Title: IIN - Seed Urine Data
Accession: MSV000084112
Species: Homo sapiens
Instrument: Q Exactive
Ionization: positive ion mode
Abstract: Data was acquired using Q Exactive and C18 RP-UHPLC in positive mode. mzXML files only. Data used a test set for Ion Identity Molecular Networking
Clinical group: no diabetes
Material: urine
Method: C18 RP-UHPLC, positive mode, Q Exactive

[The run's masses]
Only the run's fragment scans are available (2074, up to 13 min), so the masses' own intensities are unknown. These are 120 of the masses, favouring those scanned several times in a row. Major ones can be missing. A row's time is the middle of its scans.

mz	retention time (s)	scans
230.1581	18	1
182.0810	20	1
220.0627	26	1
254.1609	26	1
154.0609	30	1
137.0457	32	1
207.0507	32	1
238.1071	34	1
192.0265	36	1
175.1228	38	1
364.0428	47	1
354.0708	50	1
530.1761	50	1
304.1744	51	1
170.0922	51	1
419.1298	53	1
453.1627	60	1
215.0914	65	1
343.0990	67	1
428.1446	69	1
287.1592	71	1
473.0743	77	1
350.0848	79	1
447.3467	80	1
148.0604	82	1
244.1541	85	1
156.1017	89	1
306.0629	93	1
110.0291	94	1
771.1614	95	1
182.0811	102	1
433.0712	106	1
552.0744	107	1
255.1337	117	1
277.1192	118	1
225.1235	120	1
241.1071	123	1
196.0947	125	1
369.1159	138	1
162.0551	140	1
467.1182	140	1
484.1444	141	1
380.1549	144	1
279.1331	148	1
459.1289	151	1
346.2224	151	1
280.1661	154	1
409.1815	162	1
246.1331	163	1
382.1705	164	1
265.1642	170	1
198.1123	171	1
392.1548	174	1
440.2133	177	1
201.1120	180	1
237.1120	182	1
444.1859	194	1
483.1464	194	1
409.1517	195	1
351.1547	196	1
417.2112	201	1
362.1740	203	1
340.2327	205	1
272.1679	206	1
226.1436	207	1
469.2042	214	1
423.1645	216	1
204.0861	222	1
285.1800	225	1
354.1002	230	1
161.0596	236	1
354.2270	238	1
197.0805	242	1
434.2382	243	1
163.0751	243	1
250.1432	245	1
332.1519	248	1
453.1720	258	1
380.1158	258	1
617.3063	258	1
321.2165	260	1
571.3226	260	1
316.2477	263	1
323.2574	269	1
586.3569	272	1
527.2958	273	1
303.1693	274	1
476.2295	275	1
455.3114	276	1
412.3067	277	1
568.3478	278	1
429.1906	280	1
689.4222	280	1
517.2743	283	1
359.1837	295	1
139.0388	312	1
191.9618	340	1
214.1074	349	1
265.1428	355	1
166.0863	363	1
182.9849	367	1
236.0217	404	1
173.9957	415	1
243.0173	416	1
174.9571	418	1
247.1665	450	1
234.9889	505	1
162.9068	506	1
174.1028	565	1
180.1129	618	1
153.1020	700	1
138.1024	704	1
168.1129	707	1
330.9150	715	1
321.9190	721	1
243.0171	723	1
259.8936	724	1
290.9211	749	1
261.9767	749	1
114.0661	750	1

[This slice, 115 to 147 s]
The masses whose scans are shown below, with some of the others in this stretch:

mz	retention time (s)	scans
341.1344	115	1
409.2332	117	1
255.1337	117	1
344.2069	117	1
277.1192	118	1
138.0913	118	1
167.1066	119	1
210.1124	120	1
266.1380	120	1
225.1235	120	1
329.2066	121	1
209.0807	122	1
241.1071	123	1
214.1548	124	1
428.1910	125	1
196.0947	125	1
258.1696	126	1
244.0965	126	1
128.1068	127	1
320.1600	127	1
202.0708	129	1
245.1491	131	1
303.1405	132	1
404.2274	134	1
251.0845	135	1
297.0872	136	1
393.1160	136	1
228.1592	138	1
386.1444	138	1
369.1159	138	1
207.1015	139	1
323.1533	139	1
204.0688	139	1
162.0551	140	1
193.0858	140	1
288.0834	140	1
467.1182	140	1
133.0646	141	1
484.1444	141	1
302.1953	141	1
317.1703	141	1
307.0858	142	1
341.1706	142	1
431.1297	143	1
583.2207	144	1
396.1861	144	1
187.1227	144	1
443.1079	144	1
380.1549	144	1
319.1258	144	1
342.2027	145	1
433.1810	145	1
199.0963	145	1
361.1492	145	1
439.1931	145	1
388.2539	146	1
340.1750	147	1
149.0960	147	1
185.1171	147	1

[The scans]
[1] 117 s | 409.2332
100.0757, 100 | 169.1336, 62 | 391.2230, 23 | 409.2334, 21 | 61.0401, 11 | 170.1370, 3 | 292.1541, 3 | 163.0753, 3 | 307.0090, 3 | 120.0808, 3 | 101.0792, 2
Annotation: Best formula C21H32N2O6 as [M+H]+; not identified further.
Peak formulas, by exact mass: 100.0757 C5H10NO+; 169.1336 C9H17N2O+; 391.2230 C21H31N2O5+ (loss of H2O); 409.2334 C21H33N2O6+ precursor

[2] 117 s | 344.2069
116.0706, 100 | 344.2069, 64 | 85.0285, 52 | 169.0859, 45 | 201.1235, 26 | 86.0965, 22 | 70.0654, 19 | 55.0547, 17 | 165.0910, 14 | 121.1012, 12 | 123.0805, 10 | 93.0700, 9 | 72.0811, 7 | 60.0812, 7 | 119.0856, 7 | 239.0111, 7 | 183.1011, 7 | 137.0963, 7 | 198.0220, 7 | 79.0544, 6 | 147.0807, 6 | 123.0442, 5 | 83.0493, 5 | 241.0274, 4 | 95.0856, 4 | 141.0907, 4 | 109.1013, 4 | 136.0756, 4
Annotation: CAR 10:2;O2, C17H29NO6, [M+H]+; acylcarnitine by its class-specific fragments.
Peak formulas, by exact mass: 55.0547 C4H7+; 60.0812 C3H10N+; 70.0654 C4H8N+; 72.0811 C4H10N+; 79.0544 C6H7+; 83.0493 C5H7O+; 85.0285 C4H5O2+; 86.0965 C5H12N+; 93.0700 C7H9+; 95.0856 C7H11+; 116.0706 C5H10NO2+; 119.0856 C9H11+; 121.1012 C9H13+; 123.0442 C7H7O2+; 123.0805 C8H11O+; 137.0963 C9H13O+; 147.0807 C10H11O+; 165.0910 C10H13O2+; 169.0859 C9H13O3+; 183.1011 C10H15O3+; 344.2069 C17H30NO6+ precursor

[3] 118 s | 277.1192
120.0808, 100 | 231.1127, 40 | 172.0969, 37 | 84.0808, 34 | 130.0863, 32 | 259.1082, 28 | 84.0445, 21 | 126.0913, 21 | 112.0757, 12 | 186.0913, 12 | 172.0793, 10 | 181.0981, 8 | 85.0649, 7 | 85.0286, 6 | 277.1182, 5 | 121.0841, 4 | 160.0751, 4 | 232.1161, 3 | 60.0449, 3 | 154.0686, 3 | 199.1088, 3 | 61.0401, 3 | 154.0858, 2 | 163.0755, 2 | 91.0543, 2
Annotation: Likely formula C14H16N2O4 ([M+H]+, ion C14H17N2O4+). Class: Carboxylic acids and derivatives.
Structure candidates for C14H16N2O4 [M+H]+, most likely first: 3-(5-benzyl-3,6-dioxopiperazin-2-yl)propanoic acid, O=C(O)CCC1NC(=O)C(Cc2ccccc2)NC1=O (0.17); something else (0.83)
Peak formulas, by exact mass: 84.0445 C4H6NO+; 84.0808 C5H10N+; 85.0286 C4H5O2+; 85.0649 C5H9O+; 112.0757 C6H10NO+; 120.0808 C8H10N+; 126.0913 C7H12NO+; 130.0863 C6H12NO2+; 172.0969 C8H14NO3+; 186.0913 C12H12NO+ (loss of C2H5NO3); 231.1127 C13H15N2O2+ (loss of CH2O2); 259.1082 C14H15N2O3+ (loss of H2O); 277.1182 C14H17N2O4+ precursor

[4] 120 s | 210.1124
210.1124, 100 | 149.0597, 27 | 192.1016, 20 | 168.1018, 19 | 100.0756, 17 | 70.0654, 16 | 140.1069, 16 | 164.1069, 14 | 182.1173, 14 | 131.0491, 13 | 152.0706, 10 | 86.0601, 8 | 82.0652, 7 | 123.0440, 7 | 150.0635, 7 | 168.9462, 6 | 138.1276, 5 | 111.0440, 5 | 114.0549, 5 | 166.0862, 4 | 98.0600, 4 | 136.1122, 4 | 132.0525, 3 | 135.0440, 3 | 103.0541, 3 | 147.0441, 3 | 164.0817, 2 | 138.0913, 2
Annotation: Ion formula C11H16NO3+; adduct and structure open.
Peak formulas, by exact mass: 70.0654 C4H8N+; 82.0652 C5H8N+; 86.0601 C4H8NO+; 98.0600 C5H8NO+; 100.0756 C5H10NO+; 103.0541 C8H7+; 111.0440 C6H7O2+ (loss of C5H9NO); 114.0549 C5H8NO2+ (loss of C6H8O); 123.0440 C7H7O2+ (loss of C4H9NO); 131.0491 C9H7O+; 135.0440 C8H7O2+ (loss of C3H9NO); 136.1122 C9H14N+ (loss of C2H2O3); 138.0913 C8H12NO+ (loss of C3H4O2); 138.1276 C9H16N+ (loss of C2O3); 140.1069 C8H14NO+ (loss of C3H2O2); 147.0441 C9H7O2+; 149.0597 C9H9O2+ (loss of C2H7NO); 152.0706 C8H10NO2+ (loss of C3H6O); 164.1069 C10H14NO+ (loss of CH2O2); 166.0862 C9H12NO2+ (loss of C2H4O); 168.1018 C9H14NO2+ (loss of C2H2O); 182.1173 C10H16NO2+ (loss of CO); 192.1016 C11H14NO2+ (loss of H2O); 210.1124 C11H16NO3+ precursor

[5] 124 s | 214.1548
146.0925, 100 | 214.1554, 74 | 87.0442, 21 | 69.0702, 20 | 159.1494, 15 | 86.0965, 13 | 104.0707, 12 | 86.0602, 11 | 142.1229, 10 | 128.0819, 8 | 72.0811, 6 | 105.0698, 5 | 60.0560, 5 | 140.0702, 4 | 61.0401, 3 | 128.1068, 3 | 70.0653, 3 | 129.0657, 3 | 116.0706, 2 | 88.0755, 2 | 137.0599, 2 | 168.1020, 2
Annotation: Likely formula C10H19N3O2 ([M+H]+, ion C10H20N3O2+).
Structure candidates for C10H19N3O2 [M+H]+, most likely first: N-(3-carboxypropyl)-N-(3-methyl-2-butenyl) guanidine, CC(C)=CCN(CCCC(=O)O)C(=N)N (0.08); CC(C)=CCNC(N)=NCCCC(=O)O (0.06); CC(C)=CCOC(=O)CCCN=C(N)N (in silico) (0.03); something else (0.83)
Peak formulas, by exact mass: 69.0702 C5H9+; 72.0811 C4H10N+; 86.0602 C4H8NO+; 86.0965 C5H12N+; 87.0442 C4H7O2+; 104.0707 C4H10NO2+; 105.0698 C8H9+; 128.0819 C5H10N3O+ (loss of C5H10O); 142.1229 C8H16NO+ (loss of C2H4N2O); 146.0925 C5H12N3O2+ (loss of C5H8); 159.1494 C8H19N2O+ (loss of C2HNO); 214.1554 C10H20N3O2+ precursor

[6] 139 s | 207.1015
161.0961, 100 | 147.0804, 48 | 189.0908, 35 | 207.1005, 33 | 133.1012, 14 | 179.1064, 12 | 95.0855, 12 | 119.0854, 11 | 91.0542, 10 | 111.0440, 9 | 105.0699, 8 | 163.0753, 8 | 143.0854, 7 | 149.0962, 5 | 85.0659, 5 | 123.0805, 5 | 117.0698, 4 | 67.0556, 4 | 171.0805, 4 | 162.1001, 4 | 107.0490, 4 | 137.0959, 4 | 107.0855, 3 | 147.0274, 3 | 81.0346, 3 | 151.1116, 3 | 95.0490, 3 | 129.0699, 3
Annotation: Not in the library, but it fragments like Terrecyclic Acid (C=C1C(=O)CC2C3CCC(C(=O)O)C12CC3(C)C) offset by -42.0470 = -C3H6. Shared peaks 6, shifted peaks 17. Ion C12H15O3+, neutral C12H14O3. The scaffold is a hypothesis.
Peak formulas, by exact mass: 91.0542 C7H7+; 95.0855 C7H11+; 105.0699 C8H9+; 107.0855 C8H11+; 111.0440 C6H7O2+ (loss of C6H8O); 117.0698 C9H9+ (loss of C3H6O3); 119.0854 C9H11+ (loss of C3H4O3); 123.0805 C8H11O+ (loss of C4H4O2); 129.0699 C10H9+ (loss of C2H6O3); 133.1012 C10H13+ (loss of C2H2O3); 143.0854 C11H11+ (loss of CH2O2 + H2O); 147.0804 C10H11O+ (loss of C2H4O2); 161.0961 C11H13O+ (loss of CH2O2); 171.0805 C12H11O+ (loss of 2 H2O); 179.1064 C11H15O2+ (loss of CO); 189.0908 C12H13O2+ (loss of H2O); 207.1005 C12H15O3+ precursor

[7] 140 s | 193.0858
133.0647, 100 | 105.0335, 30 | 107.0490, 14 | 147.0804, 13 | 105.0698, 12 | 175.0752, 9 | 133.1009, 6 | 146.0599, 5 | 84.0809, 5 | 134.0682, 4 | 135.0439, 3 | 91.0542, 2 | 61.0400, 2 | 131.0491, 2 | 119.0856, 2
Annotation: Ion formula C11H13O3+; adduct and structure open.
Peak formulas, by exact mass: 105.0335 C7H5O+ (loss of C4H8O2); 105.0698 C8H9+ (loss of C3H4O3); 107.0490 C7H7O+ (loss of C4H6O2); 133.0647 C9H9O+ (loss of C2H4O2); 147.0804 C10H11O+ (loss of CH2O2); 175.0752 C11H11O2+ (loss of H2O)

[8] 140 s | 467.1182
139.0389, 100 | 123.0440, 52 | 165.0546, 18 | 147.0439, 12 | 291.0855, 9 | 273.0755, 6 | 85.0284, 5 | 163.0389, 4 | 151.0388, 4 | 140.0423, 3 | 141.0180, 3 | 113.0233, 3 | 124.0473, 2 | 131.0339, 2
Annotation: Tentatively Epicatechin-7-glucuronide, O=C(O)C1OC(Oc2cc(O)c3c(c2)OC(c2ccc(O)c(O)c2)C(O)C3)C(O)C(O)C1O or a related isomer (C21H22O12, [M+H]+). Class: Flavonoids.
Peak formulas, by exact mass: 85.0284 C4H5O2+; 123.0440 C7H7O2+; 139.0389 C7H7O3+; 147.0439 C9H7O2+; 163.0389 C9H7O3+; 165.0546 C9H9O3+; 273.0755 C15H13O5+; 291.0855 C15H15O6+

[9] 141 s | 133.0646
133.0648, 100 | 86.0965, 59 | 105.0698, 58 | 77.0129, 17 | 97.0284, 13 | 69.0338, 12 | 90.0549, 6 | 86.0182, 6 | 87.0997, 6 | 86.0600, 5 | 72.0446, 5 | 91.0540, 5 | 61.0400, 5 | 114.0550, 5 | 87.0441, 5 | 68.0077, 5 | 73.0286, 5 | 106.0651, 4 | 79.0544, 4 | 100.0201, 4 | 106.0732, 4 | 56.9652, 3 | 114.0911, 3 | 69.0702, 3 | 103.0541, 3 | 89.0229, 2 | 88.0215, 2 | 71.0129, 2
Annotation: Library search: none. No formula scored well. Precursor loses CO to 105.0698. Low-mass fragments fit 105.0698 C8H9+, 91.0540 C7H7+, 86.0965 C5H12N+, 79.0544 C6H7+, 69.0338 C4H5O+.

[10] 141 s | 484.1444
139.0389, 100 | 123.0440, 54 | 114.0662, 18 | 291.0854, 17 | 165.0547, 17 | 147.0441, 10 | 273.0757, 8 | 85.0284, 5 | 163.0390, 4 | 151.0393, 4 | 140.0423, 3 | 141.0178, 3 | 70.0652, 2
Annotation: Comes out with scan 8, and the two masses fit one molecule, C21H22O12, as [M+H]+ there and [M+NH4]+ here. That would make the ion C21H26NO12+.
Structure candidates for C21H22O12 [M+NH4]+, most likely first: Epicatechin-3'-glucuronide, O=C(O)C1OC(Oc2cc(C3Oc4cc(O)cc(O)c4CC3O)ccc2O)C(O)C(O)C1O (0.05); Epicatechin 3-glucuronide, O=C(O)C1OC(OC2Cc3c(O)cc(O)cc3OC2c2ccc(O)c(O)c2)C(O)C(O)C1O (0.04); Epicatechin-7-glucuronide, O=C(O)C1OC(Oc2cc(O)c3c(c2)OC(c2ccc(O)c(O)c2)C(O)C3)C(O)C(O)C1O (0.04); Catechin 5-glucuronide, O=C(O)C1OC(Oc2cc(O)cc3c2CC(O)C(c2ccc(O)c(O)c2)O3)C(O)C(O)C1O (0.04); Epicatechin-4'-glucuronide, O=C(O)C1OC(Oc2ccc(C3Oc4cc(O)cc(O)c4CC3O)cc2O)C(O)C(O)C1O (0.03); something else (0.80)
Peak formulas, by exact mass: 85.0284 C4H5O2+; 123.0440 C7H7O2+; 139.0389 C7H7O3+; 147.0441 C9H7O2+; 163.0390 C9H7O3+; 165.0547 C9H9O3+; 273.0757 C15H13O5+; 291.0854 C15H15O6+

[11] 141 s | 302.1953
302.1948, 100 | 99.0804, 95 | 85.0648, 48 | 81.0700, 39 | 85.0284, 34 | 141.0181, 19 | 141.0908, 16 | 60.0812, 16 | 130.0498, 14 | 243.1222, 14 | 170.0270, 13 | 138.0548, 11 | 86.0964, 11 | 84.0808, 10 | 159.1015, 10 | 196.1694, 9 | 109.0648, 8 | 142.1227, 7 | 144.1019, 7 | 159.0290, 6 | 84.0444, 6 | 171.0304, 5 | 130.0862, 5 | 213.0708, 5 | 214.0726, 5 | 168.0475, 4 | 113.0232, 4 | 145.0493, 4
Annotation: Likely formula C15H27NO5 ([M+H]+, ion C15H28NO5+). Class: Fatty Acyls.
Peak formulas, by exact mass: 60.0812 C3H10N+; 81.0700 C6H9+; 84.0444 C4H6NO+; 84.0808 C5H10N+; 85.0284 C4H5O2+; 85.0648 C5H9O+; 86.0964 C5H12N+; 99.0804 C6H11O+; 109.0648 C7H9O+; 113.0232 C5H5O3+; 130.0498 C5H8NO3+; 130.0862 C6H12NO2+; 138.0548 C7H8NO2+; 141.0181 C6H5O4+; 141.0908 C8H13O2+; 142.1227 C8H16NO+; 144.1019 C7H14NO2+; 145.0493 C6H9O4+; 159.0290 C6H7O5+; 159.1015 C8H15O3+; 196.1694 C12H22NO+; 243.1222 C12H19O5+ (loss of C3H9N); 302.1948 C15H28NO5+ precursor

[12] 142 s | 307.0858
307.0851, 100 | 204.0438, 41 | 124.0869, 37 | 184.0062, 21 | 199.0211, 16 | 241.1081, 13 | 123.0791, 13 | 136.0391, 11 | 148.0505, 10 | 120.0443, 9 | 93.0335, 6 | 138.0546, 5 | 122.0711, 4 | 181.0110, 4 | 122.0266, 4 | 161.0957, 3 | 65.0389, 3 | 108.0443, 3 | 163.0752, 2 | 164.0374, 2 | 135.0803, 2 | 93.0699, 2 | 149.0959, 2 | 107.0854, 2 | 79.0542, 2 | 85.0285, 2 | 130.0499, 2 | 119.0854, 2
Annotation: Likely Cc1cc(C)nc(NS(=O)(=O)c2ccc(NC=O)cc2)n1 (C13H14N4O3S, [M+H]+). Class: Benzene and substituted derivatives.
Structure candidates for C13H14N4O3S [M+H]+, most likely first: Cc1cc(C)nc(NS(=O)(=O)c2ccc(NC=O)cc2)n1 (0.71); something else (0.29)
Peak formulas, by exact mass: 65.0389 C5H5+; 79.0542 C6H7+; 85.0285 C4H5O2+; 93.0335 C6H5O+; 93.0699 C7H9+; 107.0854 C8H11+; 108.0443 C6H6NO+; 119.0854 C9H11+; 120.0443 C7H6NO+ (*c1ccc(NC=O)cc1); 122.0266 C3H8NO2S+; 122.0711 C6H8N3+ (*Nc1nc(C)cc(C)n1); 123.0791 C6H9N3+•; 124.0869 C6H10N3+ (*Nc1nc(C)cc(C)n1); 130.0499 C5H8NO3+; 135.0803 C9H11O+; 136.0391 C7H6NO2+; 138.0546 C7H8NO2+; 148.0505 C7H6N3O+; 149.0959 C10H13O+; 161.0957 C11H13O+; 163.0752 C10H11O2+; 164.0374 C5H10NO3S+; 184.0062 C7H6NO3S+ (*S(=O)(=O)c1ccc(NC=O)cc1); 204.0438 C6H10N3O3S+; 241.1081 C13H13N4O+ (loss of H2O2S); 307.0851 C13H15N4O3S+ precursor

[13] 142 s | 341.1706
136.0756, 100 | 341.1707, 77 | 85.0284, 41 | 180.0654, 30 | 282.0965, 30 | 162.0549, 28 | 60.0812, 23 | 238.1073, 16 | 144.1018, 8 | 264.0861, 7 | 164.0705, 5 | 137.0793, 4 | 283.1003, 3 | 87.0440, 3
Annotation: Tentative composition C16H25N2O6+.
Peak formulas, by exact mass: 60.0812 C3H10N+; 85.0284 C4H5O2+; 136.0756 C8H10NO+; 144.1018 C7H14NO2+; 162.0549 C9H8NO2+; 164.0705 C9H10NO2+; 180.0654 C9H10NO3+; 238.1073 C12H16NO4+; 264.0861 C13H14NO5+; 282.0965 C13H16NO6+ (loss of C3H9N); 341.1707 C16H25N2O6+ precursor

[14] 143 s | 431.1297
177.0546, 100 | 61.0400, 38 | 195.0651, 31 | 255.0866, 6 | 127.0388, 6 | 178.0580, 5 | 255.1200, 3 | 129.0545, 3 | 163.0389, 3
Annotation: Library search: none. Ranked ion formulas (unconfirmed): C17H23N2O11+, score 0.60; C18H27N2O6S2+, score 0.08. If right, neutral C17H22N2O11, [M+H]+. Under C17H23N2O11+: assigned ions: 255.0866 C12H15O6+, 195.0651 C10H11O4+, 177.0546 C10H9O3+, 127.0388 C6H7O3+.

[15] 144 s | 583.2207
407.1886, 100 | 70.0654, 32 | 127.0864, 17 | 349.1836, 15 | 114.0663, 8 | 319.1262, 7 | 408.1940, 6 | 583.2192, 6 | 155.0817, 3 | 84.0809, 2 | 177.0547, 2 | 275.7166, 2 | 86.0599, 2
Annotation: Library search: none. No formula scored well. Precursor loses C6H8O6 to 407.1886. Low-mass fragments fit 127.0864 C6H11N2O+, 70.0654 C4H8N+.

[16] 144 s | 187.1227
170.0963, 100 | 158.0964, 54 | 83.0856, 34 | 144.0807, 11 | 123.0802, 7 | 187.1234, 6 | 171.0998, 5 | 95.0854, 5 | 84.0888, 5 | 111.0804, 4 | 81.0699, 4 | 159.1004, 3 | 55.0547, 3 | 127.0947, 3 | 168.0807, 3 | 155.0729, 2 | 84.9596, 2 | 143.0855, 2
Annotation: Likely formula C12H14N2 ([M+H]+, ion C12H15N2+).
Peak formulas, by exact mass: 83.0856 C6H11+; 95.0854 C7H11+ (loss of C5H4N2); 144.0807 C10H10N+ (loss of C2H5N); 158.0964 C11H12N+ (loss of CH3N); 170.0963 C12H12N+ (loss of NH3); 187.1234 C12H15N2+ precursor

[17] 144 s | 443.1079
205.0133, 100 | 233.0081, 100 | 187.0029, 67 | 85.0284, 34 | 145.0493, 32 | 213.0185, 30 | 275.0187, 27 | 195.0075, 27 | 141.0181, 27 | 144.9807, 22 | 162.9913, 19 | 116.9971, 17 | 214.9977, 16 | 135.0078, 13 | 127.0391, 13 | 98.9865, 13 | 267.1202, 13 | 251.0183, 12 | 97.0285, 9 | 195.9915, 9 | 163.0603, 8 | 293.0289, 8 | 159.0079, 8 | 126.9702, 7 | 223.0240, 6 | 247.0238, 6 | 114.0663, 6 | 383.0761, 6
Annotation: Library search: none. No formula scored well. Low-mass fragments fit 127.0391 C6H7O3+, 97.0285 C5H5O2+, 85.0284 C4H5O2+.

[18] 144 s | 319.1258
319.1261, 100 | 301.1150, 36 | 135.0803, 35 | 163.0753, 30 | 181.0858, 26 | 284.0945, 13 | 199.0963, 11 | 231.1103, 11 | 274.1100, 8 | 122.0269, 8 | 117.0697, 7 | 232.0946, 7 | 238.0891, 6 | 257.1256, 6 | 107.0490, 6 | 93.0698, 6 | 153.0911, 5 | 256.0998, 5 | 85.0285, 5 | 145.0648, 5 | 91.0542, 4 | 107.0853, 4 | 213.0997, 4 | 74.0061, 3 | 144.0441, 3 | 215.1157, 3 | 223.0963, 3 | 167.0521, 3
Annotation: Likely formula C14H20N2O5 ([M+Na]+, ion C14H20N2NaO5+). This scan alone may not settle the call.
Structure candidates for C14H20N2O5 [M+Na]+, most likely first: CC(=O)NC(CCCCn1c(C=O)ccc1CO)C(=O)O (in silico) (0.11); CC=CC1CC(C(=O)O)N2C(=O)CC(O)C(NC(C)=O)C12 (0.08); something else (0.81)
Peak formulas, by exact mass: 85.0285 C4H5O2+; 91.0542 C7H7+; 93.0698 C7H9+; 107.0490 C7H7O+; 107.0853 C8H11+; 117.0697 C9H9+; 135.0803 C9H11O+; 144.0441 C9H6NO+; 145.0648 C10H9O+; 153.0911 C9H13O2+; 163.0753 C10H11O2+; 181.0858 C10H13O3+; 199.0963 C10H15O4+; 213.0997 C11H14N2NaO+; 215.1157 C11H16N2NaO+; 223.0963 C12H15O4+ (loss of C2H5N2NaO); 231.1103 C11H16N2NaO2+ (loss of C3H4O3); 232.0946 C11H15NNaO3+ (loss of C3H5NO2); 257.1256 C13H18N2NaO2+ (loss of CH2O3); 301.1150 C14H18N2NaO4+ (loss of H2O); 319.1261 C14H20N2NaO5+ precursor

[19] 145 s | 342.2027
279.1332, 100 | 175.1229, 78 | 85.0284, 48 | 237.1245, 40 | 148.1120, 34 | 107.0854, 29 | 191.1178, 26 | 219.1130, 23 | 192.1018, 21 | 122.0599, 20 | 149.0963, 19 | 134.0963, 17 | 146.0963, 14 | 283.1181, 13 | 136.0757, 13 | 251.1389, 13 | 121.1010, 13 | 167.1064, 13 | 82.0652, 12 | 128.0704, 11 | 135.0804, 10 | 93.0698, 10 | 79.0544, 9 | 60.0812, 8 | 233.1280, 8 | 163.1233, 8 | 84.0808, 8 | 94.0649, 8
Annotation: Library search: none. No formula scored well. Precursor loses C3H9NO2 to 251.1389. Low-mass fragments fit 163.1233 C10H15N2+, 149.0963 C10H13O+, 148.1120 C10H14N+, 146.0963 C10H12N+, 136.0757 C8H10NO+, 135.0804 C9H11O+, 134.0963 C9H12N+, 128.0704 C6H10NO2+, 122.0599 C7H8NO+, 121.1010 C9H13+, 107.0854 C8H11+, 94.0649 C6H8N+, 93.0698 C7H9+, 85.0284 C4H5O2+, 84.0808 C5H10N+, 82.0652 C5H8N+, 79.0544 C6H7+, 60.0812 C3H10N+.

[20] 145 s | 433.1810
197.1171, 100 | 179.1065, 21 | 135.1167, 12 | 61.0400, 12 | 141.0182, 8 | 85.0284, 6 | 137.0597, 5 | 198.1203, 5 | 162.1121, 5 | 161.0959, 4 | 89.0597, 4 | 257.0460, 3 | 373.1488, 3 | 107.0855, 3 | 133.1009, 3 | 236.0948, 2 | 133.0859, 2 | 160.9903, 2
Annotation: Tentative composition C18H29N2O10+. This scan alone may not settle the call.
Peak formulas, by exact mass: 85.0284 C4H5O2+; 135.1167 C10H15+; 137.0597 C8H9O2+; 141.0182 C6H5O4+; 161.0959 C11H13O+; 162.1121 C7H16NO3+; 179.1065 C11H15O2+; 197.1171 C11H17O3+

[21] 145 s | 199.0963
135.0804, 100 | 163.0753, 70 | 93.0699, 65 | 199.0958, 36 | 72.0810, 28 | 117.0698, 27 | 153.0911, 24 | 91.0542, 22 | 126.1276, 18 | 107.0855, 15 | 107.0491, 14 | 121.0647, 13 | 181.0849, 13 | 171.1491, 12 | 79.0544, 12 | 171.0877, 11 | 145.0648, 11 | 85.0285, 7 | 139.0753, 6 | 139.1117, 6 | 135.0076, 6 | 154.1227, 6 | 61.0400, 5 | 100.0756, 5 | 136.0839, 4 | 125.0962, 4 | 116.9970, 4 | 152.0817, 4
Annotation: Likely formula C10H14O4 ([M+H]+, ion C10H15O4+).
Peak formulas, by exact mass: 79.0544 C6H7+; 85.0285 C4H5O2+; 91.0542 C7H7+; 93.0699 C7H9+; 107.0491 C7H7O+ (loss of C3H8O3); 107.0855 C8H11+ (loss of C2H4O4); 117.0698 C9H9+; 121.0647 C8H9O+ (loss of C2H6O3); 125.0962 C8H13O+ (loss of C2H2O3); 135.0804 C9H11O+ (loss of CH2O2 + H2O); 139.0753 C8H11O2+ (loss of C2H4O2); 145.0648 C10H9O+ (loss of 3 H2O); 153.0911 C9H13O2+ (loss of CH2O2); 163.0753 C10H11O2+ (loss of 2 H2O); 181.0849 C10H13O3+ (loss of H2O); 199.0958 C10H15O4+ precursor

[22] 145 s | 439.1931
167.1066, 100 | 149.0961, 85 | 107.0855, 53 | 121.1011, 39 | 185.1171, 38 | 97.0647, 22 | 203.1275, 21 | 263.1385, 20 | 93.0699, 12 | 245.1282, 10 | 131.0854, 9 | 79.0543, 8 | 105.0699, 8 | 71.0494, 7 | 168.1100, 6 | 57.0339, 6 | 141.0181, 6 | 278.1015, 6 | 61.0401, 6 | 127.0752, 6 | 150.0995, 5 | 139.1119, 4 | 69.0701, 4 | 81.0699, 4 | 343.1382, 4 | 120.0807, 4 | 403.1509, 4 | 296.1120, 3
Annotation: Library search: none. Ranked ion formulas (unconfirmed): C17H31N2O11+, score 0.15. Low-mass fragments fit 149.0961 C10H13O+, 131.0854 C10H11+, 127.0752 C7H11O2+, 121.1011 C9H13+, 107.0855 C8H11+, 105.0699 C8H9+, 97.0647 C6H9O+, 93.0699 C7H9+, 79.0543 C6H7+, 71.0494 C4H7O+, 57.0339 C3H5O+.

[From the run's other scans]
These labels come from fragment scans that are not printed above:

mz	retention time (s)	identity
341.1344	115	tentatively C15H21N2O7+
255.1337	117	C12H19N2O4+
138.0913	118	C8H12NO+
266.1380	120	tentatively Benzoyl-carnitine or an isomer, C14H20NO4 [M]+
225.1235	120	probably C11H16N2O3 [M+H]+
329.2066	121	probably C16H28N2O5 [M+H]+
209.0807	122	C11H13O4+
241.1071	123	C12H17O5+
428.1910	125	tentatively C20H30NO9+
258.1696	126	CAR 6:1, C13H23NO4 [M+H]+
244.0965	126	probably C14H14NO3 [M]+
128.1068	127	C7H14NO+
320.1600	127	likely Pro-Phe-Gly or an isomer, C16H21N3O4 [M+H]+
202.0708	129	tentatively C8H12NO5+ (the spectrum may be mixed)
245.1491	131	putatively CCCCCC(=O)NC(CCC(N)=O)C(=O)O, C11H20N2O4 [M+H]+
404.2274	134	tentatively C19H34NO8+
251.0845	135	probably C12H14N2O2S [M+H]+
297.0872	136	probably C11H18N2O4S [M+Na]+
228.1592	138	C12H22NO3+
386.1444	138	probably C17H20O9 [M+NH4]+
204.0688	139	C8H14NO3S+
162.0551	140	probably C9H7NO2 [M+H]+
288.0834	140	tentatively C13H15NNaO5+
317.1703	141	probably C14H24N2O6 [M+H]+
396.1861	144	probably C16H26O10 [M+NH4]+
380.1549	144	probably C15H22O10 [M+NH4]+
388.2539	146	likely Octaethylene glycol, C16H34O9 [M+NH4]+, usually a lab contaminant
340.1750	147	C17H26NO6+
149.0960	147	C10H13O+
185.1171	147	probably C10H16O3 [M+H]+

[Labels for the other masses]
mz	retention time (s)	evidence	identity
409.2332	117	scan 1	probably C21H32N2O6 [M+H]+
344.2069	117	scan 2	CAR 10:2;O2, C17H29NO6 [M+H]+
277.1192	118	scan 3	probably C14H16N2O4 [M+H]+
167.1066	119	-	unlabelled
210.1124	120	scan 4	C11H16NO3+
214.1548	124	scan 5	probably C10H19N3O2 [M+H]+
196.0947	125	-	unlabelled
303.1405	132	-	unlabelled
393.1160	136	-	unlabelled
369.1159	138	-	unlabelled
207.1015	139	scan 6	C12H15O3+
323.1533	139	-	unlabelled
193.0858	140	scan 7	C11H13O3+
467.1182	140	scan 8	tentatively Epicatechin-7-glucuronide or an isomer, C21H22O12 [M+H]+
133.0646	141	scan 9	unlabelled
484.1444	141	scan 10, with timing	probably [M+NH4]+ of the molecule that gives 467.1182 (tentatively Epicatechin-7-glucuronide or an isomer)
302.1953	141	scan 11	probably C15H27NO5 [M+H]+
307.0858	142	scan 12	likely Cc1cc(C)nc(NS(=O)(=O)c2ccc(NC=O)cc2)n1, C13H14N4O3S [M+H]+
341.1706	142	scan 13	tentatively C16H25N2O6+
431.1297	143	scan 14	unlabelled
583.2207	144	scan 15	unlabelled
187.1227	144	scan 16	probably C12H14N2 [M+H]+
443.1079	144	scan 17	unlabelled
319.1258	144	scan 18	probably C14H20N2O5 [M+Na]+
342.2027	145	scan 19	unlabelled
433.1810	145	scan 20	tentatively C18H29N2O10+
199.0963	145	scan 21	probably C10H14O4 [M+H]+
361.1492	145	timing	probably [M+H-H2O]+ of the molecule that gives 396.1861 (C16H26O10)
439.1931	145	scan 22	unlabelled

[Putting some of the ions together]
- At 140 s, 2 masses probably come from one molecule, tentatively Epicatechin-7-glucuronide or an isomer (C21H22O12): 467.1182 [M+H]+ and 484.1444 [M+NH4]+.
- At 144 s, 2 masses probably come from one molecule, C16H26O10: 396.1861 [M+NH4]+ and 361.1492 [M+H-H2O]+.